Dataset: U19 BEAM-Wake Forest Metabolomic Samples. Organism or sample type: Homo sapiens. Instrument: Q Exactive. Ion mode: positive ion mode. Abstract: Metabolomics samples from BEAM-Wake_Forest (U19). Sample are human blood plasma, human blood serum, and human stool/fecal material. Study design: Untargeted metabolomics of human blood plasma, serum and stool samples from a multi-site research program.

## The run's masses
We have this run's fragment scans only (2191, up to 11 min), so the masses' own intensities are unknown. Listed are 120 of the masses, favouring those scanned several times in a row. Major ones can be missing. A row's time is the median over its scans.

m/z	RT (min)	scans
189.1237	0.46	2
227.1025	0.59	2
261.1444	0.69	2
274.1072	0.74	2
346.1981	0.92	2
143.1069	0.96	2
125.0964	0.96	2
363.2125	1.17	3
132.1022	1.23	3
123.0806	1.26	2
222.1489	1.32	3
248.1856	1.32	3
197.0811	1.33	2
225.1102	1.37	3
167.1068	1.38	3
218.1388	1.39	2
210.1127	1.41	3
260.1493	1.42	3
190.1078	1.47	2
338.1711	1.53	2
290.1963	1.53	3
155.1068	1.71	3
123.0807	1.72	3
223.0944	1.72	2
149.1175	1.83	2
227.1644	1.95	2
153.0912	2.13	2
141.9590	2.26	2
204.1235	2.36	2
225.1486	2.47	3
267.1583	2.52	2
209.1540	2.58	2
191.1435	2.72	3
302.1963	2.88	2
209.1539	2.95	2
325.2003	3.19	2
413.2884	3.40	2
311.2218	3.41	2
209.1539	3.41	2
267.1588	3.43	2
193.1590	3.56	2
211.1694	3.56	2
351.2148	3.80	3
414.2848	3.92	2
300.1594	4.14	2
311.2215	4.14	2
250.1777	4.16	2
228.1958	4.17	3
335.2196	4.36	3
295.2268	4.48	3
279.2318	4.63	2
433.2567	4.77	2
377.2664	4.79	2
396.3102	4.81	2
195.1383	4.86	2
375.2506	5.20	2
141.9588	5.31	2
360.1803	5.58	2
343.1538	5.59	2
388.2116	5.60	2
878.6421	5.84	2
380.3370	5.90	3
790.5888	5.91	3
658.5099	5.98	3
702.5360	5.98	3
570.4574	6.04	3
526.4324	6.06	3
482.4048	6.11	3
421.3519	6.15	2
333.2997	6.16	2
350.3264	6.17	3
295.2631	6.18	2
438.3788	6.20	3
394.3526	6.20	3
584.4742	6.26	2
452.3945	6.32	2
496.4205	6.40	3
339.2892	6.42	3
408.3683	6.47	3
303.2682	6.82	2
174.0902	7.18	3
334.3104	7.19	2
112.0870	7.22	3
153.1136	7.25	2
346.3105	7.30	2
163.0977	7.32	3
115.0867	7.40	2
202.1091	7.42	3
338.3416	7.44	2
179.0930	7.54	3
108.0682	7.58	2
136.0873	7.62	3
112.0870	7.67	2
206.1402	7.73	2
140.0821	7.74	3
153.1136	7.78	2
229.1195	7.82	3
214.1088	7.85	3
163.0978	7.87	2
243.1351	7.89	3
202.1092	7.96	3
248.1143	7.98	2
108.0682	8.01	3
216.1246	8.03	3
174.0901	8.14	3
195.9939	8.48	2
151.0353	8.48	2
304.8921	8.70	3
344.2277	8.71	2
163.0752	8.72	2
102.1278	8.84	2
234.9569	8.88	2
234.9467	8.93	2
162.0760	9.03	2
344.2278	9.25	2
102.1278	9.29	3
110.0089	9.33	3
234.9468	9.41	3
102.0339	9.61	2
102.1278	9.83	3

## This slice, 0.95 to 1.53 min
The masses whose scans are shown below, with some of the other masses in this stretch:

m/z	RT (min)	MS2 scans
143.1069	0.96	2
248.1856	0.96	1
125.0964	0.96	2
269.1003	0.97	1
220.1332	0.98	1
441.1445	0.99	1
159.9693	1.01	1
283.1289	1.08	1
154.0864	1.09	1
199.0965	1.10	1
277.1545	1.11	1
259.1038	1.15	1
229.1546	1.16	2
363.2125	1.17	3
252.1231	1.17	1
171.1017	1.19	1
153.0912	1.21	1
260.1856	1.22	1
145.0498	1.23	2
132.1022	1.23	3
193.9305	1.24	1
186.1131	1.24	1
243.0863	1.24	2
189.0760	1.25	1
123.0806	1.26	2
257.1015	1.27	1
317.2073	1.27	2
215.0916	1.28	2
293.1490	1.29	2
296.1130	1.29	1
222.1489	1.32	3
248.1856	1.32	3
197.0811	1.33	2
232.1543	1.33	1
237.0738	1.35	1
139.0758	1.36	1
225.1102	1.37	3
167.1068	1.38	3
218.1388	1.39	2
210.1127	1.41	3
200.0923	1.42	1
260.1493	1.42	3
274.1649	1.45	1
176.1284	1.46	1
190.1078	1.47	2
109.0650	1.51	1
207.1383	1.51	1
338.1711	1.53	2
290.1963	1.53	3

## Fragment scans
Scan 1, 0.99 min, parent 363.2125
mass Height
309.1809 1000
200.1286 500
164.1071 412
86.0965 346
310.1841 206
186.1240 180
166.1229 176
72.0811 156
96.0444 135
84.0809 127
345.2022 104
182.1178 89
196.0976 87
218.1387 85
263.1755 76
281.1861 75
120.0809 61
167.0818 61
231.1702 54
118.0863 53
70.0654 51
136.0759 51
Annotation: C16H31N2O7+; most likely C16H30N2O7 as [M+H]+. No structure assigned. Confidence 0.96.
Fragment ions: 345.2022 C16H29N2O6+ (H2O lost); 309.1809 C16H25N2O4+ (3 H2O lost); 281.1861 C15H25N2O3+; 263.1755 C15H23N2O2+; 231.1702 C11H23N2O3+; 218.1387 C10H20NO4+; 200.1286 C10H18NO3+; 196.0976 C10H14NO3+; 182.1178 C10H16NO2+; 167.0818 C8H11N2O2+; 166.1229 C10H16NO+; 164.1071 C10H14NO+; 136.0759 C8H10NO+; 120.0809 C8H10N+; 118.0863 C5H12NO2+; 96.0444 C5H6NO+; 86.0965 C5H12N+; 84.0809 C5H10N+; 72.0811 C4H10N+; 70.0654 C4H8N+

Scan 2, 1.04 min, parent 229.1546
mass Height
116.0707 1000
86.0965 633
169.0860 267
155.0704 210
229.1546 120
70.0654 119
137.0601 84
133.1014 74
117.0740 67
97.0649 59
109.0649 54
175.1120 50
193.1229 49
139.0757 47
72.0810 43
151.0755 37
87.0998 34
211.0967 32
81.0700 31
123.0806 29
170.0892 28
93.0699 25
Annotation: Level 3: C11H20N2O3 | [M+H]+ | H-Ile-Pro-OH or isomer | CCC(C)C(N)C(=O)N1CCCC1C(=O)O Could also be Leucylproline (CC(C)CC(N)C(=O)N1CCCC1C(=O)O).
Fragment ions: 229.1546 C11H21N2O3+ (precursor); 116.0707 C5H10NO2+; 86.0965 C5H12N+; 72.0810 C4H10N+; 70.0654 C4H8N+

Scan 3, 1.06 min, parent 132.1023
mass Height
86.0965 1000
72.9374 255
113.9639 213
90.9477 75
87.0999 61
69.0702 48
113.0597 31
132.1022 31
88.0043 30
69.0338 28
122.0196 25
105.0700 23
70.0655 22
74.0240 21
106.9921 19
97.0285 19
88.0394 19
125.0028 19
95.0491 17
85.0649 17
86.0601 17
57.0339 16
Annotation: C6H14NO2+; most likely C6H13NO2 as [M+H]+. No structure assigned. Confidence 0.98.
Chance of each structure for C6H13NO2 [M+H]+: Leucine, CC(C)CC(N)C(=O)O, p=0.22; Isoleucine, CCC(C)C(N)C(=O)O, p=0.12; Norleucine, CCCCC(N)C(=O)O, p=0.05; not listed, p=0.61
Fragment ions: 132.1022 C6H14NO2+ (precursor); 86.0965 C5H12N+ (CH2O2 lost); 69.0702 C5H9+ (CH5NO2 lost)

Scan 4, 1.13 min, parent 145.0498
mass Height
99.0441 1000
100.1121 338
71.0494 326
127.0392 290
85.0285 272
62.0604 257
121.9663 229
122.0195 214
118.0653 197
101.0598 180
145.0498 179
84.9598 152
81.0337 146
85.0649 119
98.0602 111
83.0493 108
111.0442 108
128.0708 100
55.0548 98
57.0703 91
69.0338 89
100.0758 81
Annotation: Composition C6H9O4+; not identified further. Confidence 1.00.
Fragment ions: 145.0498 C6H9O4+ (precursor); 127.0392 C6H7O3+ (H2O lost); 101.0598 C5H9O2+ (CO2 lost); 99.0441 C5H7O2+ (CH2O2 lost); 85.0285 C4H5O2+ (C2H4O2 lost); 83.0493 C5H7O+ (CH2O3 lost); 81.0337 C5H5O+ (CH2O2 + H2O lost); 71.0494 C4H7O+ (C2H2O3 lost); 69.0338 C4H5O+ (C2H4O3 lost); 57.0703 C4H9+ (C2O4 lost); 55.0548 C4H7+ (C2H2O4 lost)

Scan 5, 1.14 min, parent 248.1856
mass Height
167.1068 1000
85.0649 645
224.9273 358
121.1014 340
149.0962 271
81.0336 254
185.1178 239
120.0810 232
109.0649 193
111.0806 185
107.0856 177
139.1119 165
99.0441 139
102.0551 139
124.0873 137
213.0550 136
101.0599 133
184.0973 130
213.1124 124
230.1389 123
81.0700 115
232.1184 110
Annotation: Composition C12H26NO4+; not identified further. Confidence 0.94.
Fragment ions: 185.1178 C10H17O3+; 167.1068 C10H15O2+; 149.0962 C10H13O+; 139.1119 C9H15O+; 121.1014 C9H13+; 111.0806 C7H11O+; 109.0649 C7H9O+; 107.0856 C8H11+; 101.0599 C5H9O2+; 99.0441 C5H7O2+; 85.0649 C5H9O+; 81.0700 C6H9+; 81.0336 C5H5O+

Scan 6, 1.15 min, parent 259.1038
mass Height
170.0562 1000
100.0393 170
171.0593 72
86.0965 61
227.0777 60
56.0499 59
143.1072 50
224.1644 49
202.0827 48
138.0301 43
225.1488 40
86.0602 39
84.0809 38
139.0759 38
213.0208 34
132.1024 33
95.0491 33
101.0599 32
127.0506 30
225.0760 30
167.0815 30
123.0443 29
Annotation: C9H15N4O5+; most likely C9H14N4O5 as [M+H]+. No structure assigned. Confidence 0.94.
Fragment ions: 227.0777 C8H11N4O4+ (CH4O lost); 202.0827 C7H12N3O4+ (C2H3NO lost); 170.0562 C6H8N3O3+ (C3H7NO2 lost); 138.0301 C5H4N3O2+; 100.0393 C4H6NO2+; 86.0965 C5H12N+; 56.0499 C3H6N+

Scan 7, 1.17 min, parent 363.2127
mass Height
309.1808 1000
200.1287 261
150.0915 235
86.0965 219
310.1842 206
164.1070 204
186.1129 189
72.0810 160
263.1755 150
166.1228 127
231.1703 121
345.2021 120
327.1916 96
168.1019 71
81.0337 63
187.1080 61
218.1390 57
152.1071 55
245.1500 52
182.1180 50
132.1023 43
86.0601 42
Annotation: C16H31N2O7+; most likely C16H30N2O7 as [M+H]+. No structure assigned. Confidence 0.96.
Fragment ions: 345.2021 C16H29N2O6+ (H2O lost); 327.1916 C16H27N2O5+ (2 H2O lost); 309.1808 C16H25N2O4+ (3 H2O lost); 263.1755 C15H23N2O2+; 245.1500 C11H21N2O4+; 231.1703 C11H23N2O3+; 218.1390 C10H20NO4+; 200.1287 C10H18NO3+; 187.1080 C8H15N2O3+; 186.1129 C9H16NO3+; 182.1180 C10H16NO2+; 168.1019 C9H14NO2+; 166.1228 C10H16NO+; 164.1070 C10H14NO+; 152.1071 C9H14NO+; 150.0915 C9H12NO+; 132.1023 C6H14NO2+; 86.0965 C5H12N+; 86.0601 C4H8NO+; 81.0337 C5H5O+; 72.0810 C4H10N+

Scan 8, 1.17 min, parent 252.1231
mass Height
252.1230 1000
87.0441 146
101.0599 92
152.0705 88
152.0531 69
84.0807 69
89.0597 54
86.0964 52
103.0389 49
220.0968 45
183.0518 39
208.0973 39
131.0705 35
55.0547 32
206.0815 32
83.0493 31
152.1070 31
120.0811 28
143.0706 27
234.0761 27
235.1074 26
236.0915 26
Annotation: Composition C13H18NO4+; not identified further. Confidence 0.99.
Fragment ions: 252.1230 C13H18NO4+ (precursor); 236.0915 C12H14NO4+ (CH4 lost); 220.0968 C12H14NO3+ (CH4O lost); 208.0973 C11H14NO3+ (C2H4O lost); 206.0815 C11H12NO3+ (C2H6O lost); 152.1070 C9H14NO+; 152.0705 C8H10NO2+; 143.0706 C7H11O3+; 131.0705 C6H11O3+; 120.0811 C8H10N+; 103.0389 C4H7O3+; 101.0599 C5H9O2+; 89.0597 C4H9O2+; 87.0441 C4H7O2+; 86.0964 C5H12N+; 84.0807 C5H10N+; 83.0493 C5H7O+; 55.0547 C4H7+

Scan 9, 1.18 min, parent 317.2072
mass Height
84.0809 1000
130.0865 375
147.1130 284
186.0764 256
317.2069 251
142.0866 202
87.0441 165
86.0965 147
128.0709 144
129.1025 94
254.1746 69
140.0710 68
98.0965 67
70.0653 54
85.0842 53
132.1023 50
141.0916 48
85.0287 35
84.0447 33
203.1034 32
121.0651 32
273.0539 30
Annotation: C15H29N2O5+; most likely C15H28N2O5 as [M+H]+. No structure assigned. Confidence 0.79.
Chance of each structure for C15H28N2O5 [M+H]+: 9-[[(5S)-5-amino-5-carboxypentyl]amino]-9-oxononanoic acid, NC(CCCCNC(=O)CCCCCCCC(=O)O)C(=O)O, p=0.13; 9-[[(1S)-5-amino-1-carboxypentyl]amino]-9-oxononanoic acid, NCCCCC(NC(=O)CCCCCCCC(=O)O)C(=O)O (in silico), p=0.04; not listed, p=0.83
Fragment ions: 317.2069 C15H29N2O5+ (precursor); 254.1746 C14H24NO3+ (CH5NO2 lost); 186.0764 C8H12NO4+; 147.1130 C6H15N2O2+; 142.0866 C7H12NO2+; 141.0916 C8H13O2+; 140.0710 C7H10NO2+; 132.1023 C6H14NO2+; 130.0865 C6H12NO2+; 129.1025 C6H13N2O+; 128.0709 C6H10NO2+; 98.0965 C6H12N+; 87.0441 C4H7O2+; 86.0965 C5H12N+; 84.0809 C5H10N+; 70.0653 C4H8N+

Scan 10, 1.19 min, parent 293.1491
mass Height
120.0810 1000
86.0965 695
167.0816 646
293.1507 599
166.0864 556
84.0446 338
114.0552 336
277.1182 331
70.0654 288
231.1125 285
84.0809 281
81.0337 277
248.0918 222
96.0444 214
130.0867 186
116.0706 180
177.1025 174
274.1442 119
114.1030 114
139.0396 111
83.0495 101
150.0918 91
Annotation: C15H21N2O4+; most likely C15H20N2O4 as [M+H]+. No structure assigned. Confidence 0.77.
Fragment ions: 293.1507 C15H21N2O4+ (precursor); 277.1182 C14H17N2O4+ (CH4 lost); 248.0918 C13H14NO4+ (C2H7N lost); 231.1125 C13H15N2O2+ (C2H6O2 lost); 177.1025 C10H13N2O+; 167.0816 C8H11N2O2+; 166.0864 C9H12NO2+; 150.0918 C9H12NO+; 139.0396 C7H7O3+; 130.0867 C6H12NO2+; 120.0810 C8H10N+; 116.0706 C5H10NO2+; 114.0552 C5H8NO2+; 96.0444 C5H6NO+; 86.0965 C5H12N+; 84.0809 C5H10N+; 84.0446 C4H6NO+; 83.0495 C5H7O+; 81.0337 C5H5O+; 70.0654 C4H8N+

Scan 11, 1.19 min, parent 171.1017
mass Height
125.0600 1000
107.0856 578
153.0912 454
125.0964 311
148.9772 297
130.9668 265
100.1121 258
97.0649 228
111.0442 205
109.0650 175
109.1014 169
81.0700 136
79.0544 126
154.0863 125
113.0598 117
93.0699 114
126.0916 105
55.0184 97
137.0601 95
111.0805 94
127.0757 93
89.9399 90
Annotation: Composition C9H15O3+; not identified further. Confidence 1.00.
Fragment ions: 153.0912 C9H13O2+ (H2O lost); 137.0601 C8H9O2+; 127.0757 C7H11O2+ (C2H4O lost); 125.0964 C8H13O+ (CH2O2 lost); 125.0600 C7H9O2+ (C2H6O lost); 113.0598 C6H9O2+ (C3H6O lost); 111.0805 C7H11O+ (C2H4O2 lost); 111.0442 C6H7O2+ (C3H8O lost); 109.1014 C8H13+ (CH2O3 lost); 109.0650 C7H9O+ (C2H6O2 lost); 107.0856 C8H11+ (CH2O2 + H2O lost); 97.0649 C6H9O+ (C3H6O2 lost); 93.0699 C7H9+ (C2H6O3 lost); 81.0700 C6H9+ (C3H6O3 lost); 79.0544 C6H7+ (C3H8O3 lost); 55.0184 C3H3O+

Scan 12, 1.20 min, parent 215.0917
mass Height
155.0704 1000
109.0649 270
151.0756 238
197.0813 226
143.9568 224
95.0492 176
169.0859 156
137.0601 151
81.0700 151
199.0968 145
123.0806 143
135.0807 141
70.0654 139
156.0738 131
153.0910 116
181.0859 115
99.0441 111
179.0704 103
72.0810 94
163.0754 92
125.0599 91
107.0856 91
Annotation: Formula C10H14O5 ([M+H]+), rings plus double bonds: 4. No structure assigned.
Fragment ions: 197.0813 C10H13O4+ (H2O lost); 179.0704 C10H11O3+ (2 H2O lost); 169.0859 C9H13O3+ (CH2O2 lost); 155.0704 C8H11O3+ (C2H4O2 lost); 153.0910 C9H13O2+ (CH2O3 lost); 151.0756 C9H11O2+ (CH2O2 + H2O lost); 137.0601 C8H9O2+ (C2H6O3 lost); 135.0807 C9H11O+ (CH4O4 lost); 125.0599 C7H9O2+ (C3H6O3 lost); 123.0806 C8H11O+ (C2H4O4 lost); 109.0649 C7H9O+; 107.0856 C8H11+; 99.0441 C5H7O2+; 95.0492 C6H7O+; 81.0700 C6H9+

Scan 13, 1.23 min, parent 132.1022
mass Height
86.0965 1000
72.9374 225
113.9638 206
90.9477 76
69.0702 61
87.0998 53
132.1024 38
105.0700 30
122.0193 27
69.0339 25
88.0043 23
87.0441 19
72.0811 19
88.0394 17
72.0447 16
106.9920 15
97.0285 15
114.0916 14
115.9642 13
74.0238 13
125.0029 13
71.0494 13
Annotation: C6H14NO2+; most likely C6H13NO2 as [M+H]+. No structure assigned. Confidence 0.99.
Chance of each structure for C6H13NO2 [M+H]+: Leucine, CC(C)CC(N)C(=O)O, p=0.23; Isoleucine, CCC(C)C(N)C(=O)O, p=0.12; Norleucine, CCCCC(N)C(=O)O, p=0.05; not listed, p=0.60
Fragment ions: 132.1024 C6H14NO2+ (precursor); 86.0965 C5H12N+ (CH2O2 lost); 69.0702 C5H9+ (CH5NO2 lost)

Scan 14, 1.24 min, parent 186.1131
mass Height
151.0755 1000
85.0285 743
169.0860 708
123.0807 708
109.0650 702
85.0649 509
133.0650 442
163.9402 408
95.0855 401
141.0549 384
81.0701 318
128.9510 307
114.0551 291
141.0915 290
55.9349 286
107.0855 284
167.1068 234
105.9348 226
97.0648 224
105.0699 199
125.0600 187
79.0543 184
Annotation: Tentative composition C9H16NO3+. Confidence 0.84.
Fragment ions: 169.0860 C9H13O3+ (NH3 lost); 151.0755 C9H11O2+ (H2O + NH3 lost); 141.0915 C8H13O2+ (CH3NO lost); 141.0549 C7H9O3+ (C2H7N lost); 133.0650 C9H9O+ (2 H2O + NH3 lost); 125.0600 C7H9O2+ (C2H7NO lost); 123.0807 C8H11O+ (CH5NO2 lost); 114.0551 C5H8NO2+ (C4H8O lost); 109.0650 C7H9O+ (C2H7NO2 lost); 107.0855 C8H11+ (CH5NO3 lost); 105.0699 C8H9+; 97.0648 C6H9O+ (C3H7NO2 lost); 95.0855 C7H11+ (C2H5NO3 lost); 85.0649 C5H9O+; 85.0285 C4H5O2+; 81.0701 C6H9+; 79.0543 C6H7+

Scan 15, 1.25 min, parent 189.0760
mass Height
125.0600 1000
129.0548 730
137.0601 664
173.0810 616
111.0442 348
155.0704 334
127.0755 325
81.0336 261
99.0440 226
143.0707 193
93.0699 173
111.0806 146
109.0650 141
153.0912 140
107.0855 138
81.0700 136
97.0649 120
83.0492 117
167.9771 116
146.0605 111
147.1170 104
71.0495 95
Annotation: Composition C8H13O5+; not identified further. Confidence 0.99.
Fragment ions: 143.0707 C7H11O3+ (CH2O2 lost); 129.0548 C6H9O3+ (C2H4O2 lost); 127.0755 C7H11O2+ (CH2O3 lost); 125.0600 C7H9O2+ (CH2O2 + H2O lost); 111.0806 C7H11O+ (CH2O4 lost); 111.0442 C6H7O2+ (C2H6O3 lost); 109.0650 C7H9O+ (CH4O4 lost); 99.0440 C5H7O2+ (C3H6O3 lost); 97.0649 C6H9O+ (C2H4O4 lost); 93.0699 C7H9+ (CH4O5 lost); 83.0492 C5H7O+; 81.0700 C6H9+; 81.0336 C5H5O+; 71.0495 C4H7O+

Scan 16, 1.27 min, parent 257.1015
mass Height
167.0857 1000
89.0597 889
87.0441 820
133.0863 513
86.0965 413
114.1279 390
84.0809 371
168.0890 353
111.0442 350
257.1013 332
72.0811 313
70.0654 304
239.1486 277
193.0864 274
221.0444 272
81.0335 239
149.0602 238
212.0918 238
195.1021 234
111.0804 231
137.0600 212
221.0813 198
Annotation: Precursor loses 2 H2O to 221.0813, CH2O2 + H2O to 193.0864, C6H10O4 to 111.0442. Low-mass fragments fit 137.0600 C8H9O2+, 133.0863 C6H13O3+, 111.0804 C7H11O+, 111.0442 C6H7O2+, 89.0597 C4H9O2+, 87.0441 C4H7O2+, 86.0965 C5H12N+, 84.0809 C5H10N+, 81.0335 C5H5O+, 72.0811 C4H10N+, 70.0654 C4H8N+. Often a marker: 133.0863 (polyethylene glycol unit), 89.0597 (polyethylene glycol unit), 86.0965 (leucine or isoleucine immonium); isomers are possible.

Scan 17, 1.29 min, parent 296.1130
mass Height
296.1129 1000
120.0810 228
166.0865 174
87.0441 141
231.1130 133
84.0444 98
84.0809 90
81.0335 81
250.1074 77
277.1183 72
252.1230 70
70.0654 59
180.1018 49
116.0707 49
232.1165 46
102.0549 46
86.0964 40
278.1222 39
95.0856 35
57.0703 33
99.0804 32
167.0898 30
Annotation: C14H18NO6+; most likely C14H17NO6 as [M+H]+. No structure assigned. Confidence 0.87.
Fragment ions: 296.1129 C14H18NO6+ (precursor); 252.1230 C13H18NO4+ (CO2 lost); 250.1074 C13H16NO4+ (CH2O2 lost); 180.1018 C10H14NO2+; 166.0865 C9H12NO2+; 120.0810 C8H10N+; 116.0707 C5H10NO2+; 102.0549 C4H8NO2+; 99.0804 C6H11O+; 95.0856 C7H11+; 87.0441 C4H7O2+; 86.0964 C5H12N+; 84.0809 C5H10N+; 84.0444 C4H6NO+; 81.0335 C5H5O+; 70.0654 C4H8N+; 57.0703 C4H9+

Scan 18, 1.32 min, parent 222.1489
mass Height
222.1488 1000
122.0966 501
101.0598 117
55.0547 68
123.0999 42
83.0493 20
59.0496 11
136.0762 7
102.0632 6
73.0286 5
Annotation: Composition C13H20NO2+; not identified further. Confidence 1.00.
Fragment ions: 222.1488 C13H20NO2+ (precursor); 122.0966 C8H12N+; 101.0598 C5H9O2+; 55.0547 C4H7+

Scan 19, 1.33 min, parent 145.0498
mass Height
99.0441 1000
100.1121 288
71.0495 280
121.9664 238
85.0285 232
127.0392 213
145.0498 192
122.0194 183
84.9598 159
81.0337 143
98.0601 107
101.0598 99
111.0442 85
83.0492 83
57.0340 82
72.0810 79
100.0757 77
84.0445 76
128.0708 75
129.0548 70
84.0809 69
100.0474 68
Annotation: Composition C6H9O4+; not identified further. Confidence 1.00.
Fragment ions: 145.0498 C6H9O4+ (precursor); 127.0392 C6H7O3+ (H2O lost); 101.0598 C5H9O2+ (CO2 lost); 99.0441 C5H7O2+ (CH2O2 lost); 85.0285 C4H5O2+ (C2H4O2 lost); 83.0492 C5H7O+ (CH2O3 lost); 81.0337 C5H5O+ (CH2O2 + H2O lost); 71.0495 C4H7O+ (C2H2O3 lost); 57.0340 C3H5O+ (C3H4O3 lost)

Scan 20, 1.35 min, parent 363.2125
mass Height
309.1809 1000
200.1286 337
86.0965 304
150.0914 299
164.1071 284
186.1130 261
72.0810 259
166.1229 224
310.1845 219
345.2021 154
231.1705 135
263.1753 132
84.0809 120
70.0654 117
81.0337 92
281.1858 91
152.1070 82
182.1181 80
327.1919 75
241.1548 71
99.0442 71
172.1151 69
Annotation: C16H31N2O7+; most likely C16H30N2O7 as [M+H]+. No structure assigned. Confidence 0.93.
Fragment ions: 345.2021 C16H29N2O6+ (H2O lost); 327.1919 C16H27N2O5+ (2 H2O lost); 309.1809 C16H25N2O4+ (3 H2O lost); 281.1858 C15H25N2O3+; 263.1753 C15H23N2O2+; 241.1548 C12H21N2O3+; 231.1705 C11H23N2O3+; 200.1286 C10H18NO3+; 186.1130 C9H16NO3+; 182.1181 C10H16NO2+; 166.1229 C10H16NO+; 164.1071 C10H14NO+; 152.1070 C9H14NO+; 150.0914 C9H12NO+; 99.0442 C5H7O2+; 86.0965 C5H12N+; 84.0809 C5H10N+; 81.0337 C5H5O+; 72.0810 C4H10N+; 70.0654 C4H8N+

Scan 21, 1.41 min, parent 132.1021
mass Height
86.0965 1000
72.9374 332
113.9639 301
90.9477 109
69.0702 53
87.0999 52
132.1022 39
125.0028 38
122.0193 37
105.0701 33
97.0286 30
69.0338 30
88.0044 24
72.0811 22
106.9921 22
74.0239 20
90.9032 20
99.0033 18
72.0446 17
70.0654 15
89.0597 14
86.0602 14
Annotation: C6H14NO2+; most likely C6H13NO2 as [M+H]+. No structure assigned. Confidence 0.98.
Chance of each structure for C6H13NO2 [M+H]+: Leucine, CC(C)CC(N)C(=O)O, p=0.22; Isoleucine, CCC(C)C(N)C(=O)O, p=0.12; Norleucine, CCCCC(N)C(=O)O, p=0.05; not listed, p=0.61
Fragment ions: 132.1022 C6H14NO2+ (precursor); 86.0965 C5H12N+ (CH2O2 lost); 69.0702 C5H9+ (CH5NO2 lost)

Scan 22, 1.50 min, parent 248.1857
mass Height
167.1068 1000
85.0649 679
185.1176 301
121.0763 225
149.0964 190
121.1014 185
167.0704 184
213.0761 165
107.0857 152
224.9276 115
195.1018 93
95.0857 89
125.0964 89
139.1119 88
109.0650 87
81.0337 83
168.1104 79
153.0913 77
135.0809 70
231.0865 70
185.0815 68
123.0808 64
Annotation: C12H26NO4+; most likely C12H22O4 as [M+NH4]+. No structure assigned. Confidence 0.93.
Fragment ions: 185.1176 C10H17O3+; 167.1068 C10H15O2+; 153.0913 C9H13O2+; 149.0964 C10H13O+; 139.1119 C9H15O+; 135.0809 C9H11O+; 125.0964 C8H13O+; 121.1014 C9H13+; 109.0650 C7H9O+; 107.0857 C8H11+; 95.0857 C7H11+; 85.0649 C5H9O+; 81.0337 C5H5O+

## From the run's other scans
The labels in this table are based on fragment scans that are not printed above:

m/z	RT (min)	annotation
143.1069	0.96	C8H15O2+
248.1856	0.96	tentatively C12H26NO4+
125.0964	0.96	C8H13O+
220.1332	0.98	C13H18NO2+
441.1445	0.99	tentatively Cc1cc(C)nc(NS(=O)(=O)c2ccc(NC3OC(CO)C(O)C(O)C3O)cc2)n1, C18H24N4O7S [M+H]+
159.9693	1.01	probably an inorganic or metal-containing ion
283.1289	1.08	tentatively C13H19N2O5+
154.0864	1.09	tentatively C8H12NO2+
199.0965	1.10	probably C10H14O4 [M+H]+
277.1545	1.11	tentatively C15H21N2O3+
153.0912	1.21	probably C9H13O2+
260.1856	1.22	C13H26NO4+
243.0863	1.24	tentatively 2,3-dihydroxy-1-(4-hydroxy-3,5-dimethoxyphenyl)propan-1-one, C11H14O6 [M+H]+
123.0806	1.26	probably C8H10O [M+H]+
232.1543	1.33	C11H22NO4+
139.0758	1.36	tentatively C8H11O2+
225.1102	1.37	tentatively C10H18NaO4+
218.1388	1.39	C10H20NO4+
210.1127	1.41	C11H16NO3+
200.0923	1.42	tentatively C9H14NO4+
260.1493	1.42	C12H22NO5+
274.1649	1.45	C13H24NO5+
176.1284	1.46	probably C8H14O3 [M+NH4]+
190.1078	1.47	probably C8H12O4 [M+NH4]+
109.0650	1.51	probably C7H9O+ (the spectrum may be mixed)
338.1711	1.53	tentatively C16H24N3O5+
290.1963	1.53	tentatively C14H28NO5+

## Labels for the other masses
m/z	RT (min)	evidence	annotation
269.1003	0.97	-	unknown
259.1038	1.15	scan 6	probably C9H14N4O5 [M+H]+
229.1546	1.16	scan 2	tentatively H-Ile-Pro-OH or an isomer, C11H20N2O3 [M+H]+
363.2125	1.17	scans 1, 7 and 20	probably C16H30N2O7 [M+H]+
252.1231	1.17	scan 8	C13H18NO4+
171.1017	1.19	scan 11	C9H15O3+
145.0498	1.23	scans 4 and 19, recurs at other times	C6H9O4+ (perhaps background, or a peak's tail)
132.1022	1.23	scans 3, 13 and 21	probably C6H13NO2 [M+H]+
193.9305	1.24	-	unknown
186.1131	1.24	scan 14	tentatively C9H16NO3+
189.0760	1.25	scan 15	C8H13O5+
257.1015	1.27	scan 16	unknown
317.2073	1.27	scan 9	probably C15H28N2O5 [M+H]+
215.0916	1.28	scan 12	probably C10H14O5 [M+H]+
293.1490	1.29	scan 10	probably C15H20N2O4 [M+H]+
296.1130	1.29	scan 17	probably C14H17NO6 [M+H]+
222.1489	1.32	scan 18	C13H20NO2+
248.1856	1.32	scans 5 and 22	probably C12H22O4 [M+NH4]+
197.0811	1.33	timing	probably [M+H-H2O]+ of the molecule that gives 215.0916 (C10H14O5)
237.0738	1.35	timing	probably [M+Na]+ of the molecule that gives 215.0916 (C10H14O5)
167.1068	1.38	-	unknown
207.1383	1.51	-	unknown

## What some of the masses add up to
- At 1.28 min, 3 masses probably come from one molecule, C10H14O5: 215.0916 [M+H]+, 237.0738 [M+Na]+ and 197.0811 [M+H-H2O]+.